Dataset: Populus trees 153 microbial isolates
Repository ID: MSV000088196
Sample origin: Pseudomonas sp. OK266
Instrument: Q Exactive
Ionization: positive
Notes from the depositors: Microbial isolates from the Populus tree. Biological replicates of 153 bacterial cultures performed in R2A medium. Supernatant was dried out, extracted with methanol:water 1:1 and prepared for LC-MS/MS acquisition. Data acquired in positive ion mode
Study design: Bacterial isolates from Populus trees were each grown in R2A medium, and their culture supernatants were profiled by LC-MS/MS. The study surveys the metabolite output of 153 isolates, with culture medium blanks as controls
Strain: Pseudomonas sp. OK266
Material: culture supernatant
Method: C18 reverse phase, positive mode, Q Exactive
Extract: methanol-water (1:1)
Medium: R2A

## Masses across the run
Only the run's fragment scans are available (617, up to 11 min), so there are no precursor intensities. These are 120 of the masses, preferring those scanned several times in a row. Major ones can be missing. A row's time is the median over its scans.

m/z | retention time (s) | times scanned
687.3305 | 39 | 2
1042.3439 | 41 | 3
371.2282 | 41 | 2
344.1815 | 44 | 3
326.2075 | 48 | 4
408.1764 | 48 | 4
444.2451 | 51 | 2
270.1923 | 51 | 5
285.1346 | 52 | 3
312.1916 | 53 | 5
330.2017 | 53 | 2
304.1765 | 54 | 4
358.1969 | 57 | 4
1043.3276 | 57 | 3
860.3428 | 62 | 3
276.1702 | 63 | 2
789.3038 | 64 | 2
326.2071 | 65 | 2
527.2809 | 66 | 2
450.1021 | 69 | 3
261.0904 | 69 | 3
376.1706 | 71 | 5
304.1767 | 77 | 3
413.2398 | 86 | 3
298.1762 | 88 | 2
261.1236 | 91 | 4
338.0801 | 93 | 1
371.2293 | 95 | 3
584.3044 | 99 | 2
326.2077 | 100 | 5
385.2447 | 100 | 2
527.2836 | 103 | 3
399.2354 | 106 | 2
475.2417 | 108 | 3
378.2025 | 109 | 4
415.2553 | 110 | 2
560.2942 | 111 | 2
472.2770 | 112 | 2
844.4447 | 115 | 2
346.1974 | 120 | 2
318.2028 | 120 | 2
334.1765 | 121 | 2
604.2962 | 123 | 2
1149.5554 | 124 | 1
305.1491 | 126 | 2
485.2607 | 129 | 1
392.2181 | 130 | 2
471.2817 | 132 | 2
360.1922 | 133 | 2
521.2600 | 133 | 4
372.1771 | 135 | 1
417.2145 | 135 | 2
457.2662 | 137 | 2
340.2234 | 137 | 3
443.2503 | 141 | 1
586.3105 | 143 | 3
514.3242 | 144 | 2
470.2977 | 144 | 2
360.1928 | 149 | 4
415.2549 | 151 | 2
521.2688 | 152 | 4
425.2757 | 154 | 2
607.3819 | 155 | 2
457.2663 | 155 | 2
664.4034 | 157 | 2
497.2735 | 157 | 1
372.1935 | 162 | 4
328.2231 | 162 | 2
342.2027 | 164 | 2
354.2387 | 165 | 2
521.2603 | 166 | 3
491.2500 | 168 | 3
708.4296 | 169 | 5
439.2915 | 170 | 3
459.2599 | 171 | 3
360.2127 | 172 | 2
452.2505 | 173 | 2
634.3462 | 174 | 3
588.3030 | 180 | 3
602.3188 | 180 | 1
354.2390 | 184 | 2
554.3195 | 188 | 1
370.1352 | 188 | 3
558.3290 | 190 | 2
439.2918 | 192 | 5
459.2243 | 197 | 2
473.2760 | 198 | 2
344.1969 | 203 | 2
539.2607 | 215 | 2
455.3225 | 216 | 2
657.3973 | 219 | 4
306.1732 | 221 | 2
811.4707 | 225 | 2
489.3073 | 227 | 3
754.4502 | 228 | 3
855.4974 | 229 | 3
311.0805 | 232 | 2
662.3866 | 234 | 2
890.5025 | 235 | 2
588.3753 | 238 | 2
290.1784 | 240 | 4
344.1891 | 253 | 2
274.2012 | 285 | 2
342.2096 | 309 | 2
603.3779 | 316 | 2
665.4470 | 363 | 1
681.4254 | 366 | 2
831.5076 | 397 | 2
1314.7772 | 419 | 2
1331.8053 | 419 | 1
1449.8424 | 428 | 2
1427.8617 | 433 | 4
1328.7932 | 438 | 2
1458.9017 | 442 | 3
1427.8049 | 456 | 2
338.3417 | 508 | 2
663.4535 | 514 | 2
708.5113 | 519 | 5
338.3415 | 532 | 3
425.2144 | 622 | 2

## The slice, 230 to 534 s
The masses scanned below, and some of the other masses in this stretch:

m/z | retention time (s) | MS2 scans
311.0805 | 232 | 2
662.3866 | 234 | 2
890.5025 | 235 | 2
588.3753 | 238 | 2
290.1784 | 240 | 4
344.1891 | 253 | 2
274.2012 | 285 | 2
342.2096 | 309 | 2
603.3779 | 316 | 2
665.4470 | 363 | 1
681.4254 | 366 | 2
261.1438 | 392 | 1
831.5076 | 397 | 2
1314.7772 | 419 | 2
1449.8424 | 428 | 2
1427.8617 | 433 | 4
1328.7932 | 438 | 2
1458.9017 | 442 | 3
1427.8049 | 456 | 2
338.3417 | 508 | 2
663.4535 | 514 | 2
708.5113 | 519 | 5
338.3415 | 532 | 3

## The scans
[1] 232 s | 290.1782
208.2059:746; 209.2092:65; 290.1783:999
Ion formula probably C14H28NO3S+. Another ion of the same compound would help confirm this. Estimated probability 0.53.
Fragment ions: 208.2059: C14H26N+ loss of H2O3S; 290.1783: precursor

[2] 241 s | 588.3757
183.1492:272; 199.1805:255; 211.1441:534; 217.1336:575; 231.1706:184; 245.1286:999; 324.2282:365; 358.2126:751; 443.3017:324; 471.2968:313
C31H50N5O6+; most likely C31H49N5O6 as [M+H]+. No structure assigned. Estimated probability 1.00.
Fragment ions: 183.1492: C10H19N2O+; 199.1805: C11H23N2O+; 211.1441: C11H19N2O2+; 217.1336: C13H17N2O+; 231.1706: C11H23N2O3+; 245.1286: C14H17N2O2+; 324.2282: C17H30N3O3+; 358.2126: C20H28N3O3+; 443.3017: C25H39N4O3+; 471.2968: C26H39N4O4+
Ranked candidates for C31H49N5O6 [M+H]+: CCC(C)C(NC(=O)C(NC(=O)C1CCCN1C(=O)C(N)Cc1ccccc1)C(C)CC)C(=O)NC(C(=O)O)C(C)C (0.15); CCC(C)C(NC(=O)C1CCCN1C(=O)C(N)Cc1ccccc1)C(=O)NC(CC(C)C)C(=O)NC(C(=O)O)C(C)C (0.04); something else (0.81)

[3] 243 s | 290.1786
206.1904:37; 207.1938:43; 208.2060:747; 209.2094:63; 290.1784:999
Ranked ion formulas (unconfirmed): C14H28NO3S+, score 0.66. The first would be C14H27NO3S as [M+H]+. Under C14H28NO3S+: assigned ions: 208.2060 C14H26N+, 206.1904 C14H24N+.

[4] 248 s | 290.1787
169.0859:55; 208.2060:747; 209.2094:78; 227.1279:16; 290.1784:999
Ranked ion formulas (unconfirmed): C14H28NO3S+, score 0.76. The first would be C14H27NO3S as [M+H]+. Under C14H28NO3S+: peaks explained: 208.2060 C14H26N+, 169.0859 C9H13O3+.

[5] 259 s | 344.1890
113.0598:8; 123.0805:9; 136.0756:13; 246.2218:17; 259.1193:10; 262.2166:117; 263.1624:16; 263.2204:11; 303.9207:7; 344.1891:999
Ranked ion formulas (unconfirmed): C17H30NO4S+, score 0.53. The first would be C17H29NO4S as [M+H]+. Under C17H30NO4S+: fragment formulas: 262.2166 C17H28NO+, 246.2218 C17H28N+, 136.0756 C8H10NO+, 123.0805 C8H11O+, 113.0598 C6H9O2+.

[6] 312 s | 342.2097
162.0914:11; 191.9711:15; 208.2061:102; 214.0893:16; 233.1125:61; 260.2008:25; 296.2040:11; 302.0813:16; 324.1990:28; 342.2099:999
Mass differences fit H2O to 324.1990, CH2O2 to 296.2040.

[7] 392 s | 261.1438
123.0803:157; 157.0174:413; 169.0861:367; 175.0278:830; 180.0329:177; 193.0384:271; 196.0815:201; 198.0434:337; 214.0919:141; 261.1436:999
Low-mass fragments fit 123.0803 C8H11O+.

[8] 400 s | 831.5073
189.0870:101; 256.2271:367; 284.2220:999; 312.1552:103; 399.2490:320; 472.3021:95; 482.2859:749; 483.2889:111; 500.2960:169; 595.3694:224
Ion formula probably C39H71N6O13+. Estimated probability 0.67.
Fragment ions: 189.0870: C7H13N2O4+; 256.2271: C15H30NO2+; 284.2220: C16H30NO3+; 312.1552: C14H22N3O5+; 399.2490: C20H35N2O6+; 472.3021: C23H42N3O7+; 482.2859: C24H40N3O7+; 500.2960: C24H42N3O8+

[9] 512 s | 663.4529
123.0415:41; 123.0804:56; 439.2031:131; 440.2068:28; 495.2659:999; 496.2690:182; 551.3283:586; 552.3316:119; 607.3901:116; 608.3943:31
[M+H]+ of C42H63O4P, probably Tris(2,4-di-tert-butylphenyl)phosphate, CC(C)(C)c1ccc(OP(=O)(Oc2ccc(C(C)(C)C)cc2C(C)(C)C)Oc2ccc(C(C)(C)C)cc2C(C)(C)C)c(C(C)(C)C)c1. Estimated probability 0.82.
Fragment ions: 123.0804: C8H11O+; 439.2031: C26H32O4P+; 495.2659: C30H40O4P+; 551.3283: C34H48O4P+; 607.3901: C38H56O4P+ loss of C4H8
Ranked candidates for C42H63O4P [M+H]+: Tris(2,4-di-tert-butylphenyl)phosphate, CC(C)(C)c1ccc(OP(=O)(Oc2ccc(C(C)(C)C)cc2C(C)(C)C)Oc2ccc(C(C)(C)C)cc2C(C)(C)C)c(C(C)(C)C)c1 (0.82); something else (0.18)

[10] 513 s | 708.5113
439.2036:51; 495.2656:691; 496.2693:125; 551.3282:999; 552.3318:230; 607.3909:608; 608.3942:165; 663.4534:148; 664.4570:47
Mass differences fit C2H7N to 663.4534. Ranked ion formulas (unconfirmed): C44H71NO4P+, score 0.16.

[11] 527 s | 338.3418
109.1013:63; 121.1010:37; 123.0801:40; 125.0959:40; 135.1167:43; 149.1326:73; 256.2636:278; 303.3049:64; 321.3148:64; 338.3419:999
C22H44NO+; most likely C22H43NO as [M+H]+. No structure assigned. Estimated probability 0.90.
Fragment ions: 109.1013: C8H13+; 121.1010: C9H13+; 123.0801: C8H11O+; 125.0959: C8H13O+; 135.1167: C10H15+; 149.1326: C11H17+; 256.2636: C16H34NO+ loss of C6H10; 303.3049: C22H39+ loss of H2O + NH3; 321.3148: C22H41O+ loss of NH3; 338.3419: precursor

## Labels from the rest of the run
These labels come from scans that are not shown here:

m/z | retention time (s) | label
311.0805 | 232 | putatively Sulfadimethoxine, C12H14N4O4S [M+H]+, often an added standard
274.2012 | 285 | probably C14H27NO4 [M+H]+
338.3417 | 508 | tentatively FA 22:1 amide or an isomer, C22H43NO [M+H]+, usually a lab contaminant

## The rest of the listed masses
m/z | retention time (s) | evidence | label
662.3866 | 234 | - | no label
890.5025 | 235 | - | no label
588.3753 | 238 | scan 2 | probably C31H49N5O6 [M+H]+
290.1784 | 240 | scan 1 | tentatively C14H28NO3S+
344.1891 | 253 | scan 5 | no label
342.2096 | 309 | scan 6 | no label
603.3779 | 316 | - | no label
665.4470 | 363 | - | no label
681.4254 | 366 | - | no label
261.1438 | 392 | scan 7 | no label
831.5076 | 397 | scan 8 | tentatively C39H71N6O13+
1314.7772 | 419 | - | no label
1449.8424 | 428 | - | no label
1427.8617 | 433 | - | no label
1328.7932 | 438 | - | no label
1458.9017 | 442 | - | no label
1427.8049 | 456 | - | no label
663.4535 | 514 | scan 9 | likely Tris(2,4-di-tert-butylphenyl)phosphate, C42H63O4P [M+H]+, usually a lab contaminant
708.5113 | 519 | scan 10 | no label
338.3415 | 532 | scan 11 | probably C22H43NO [M+H]+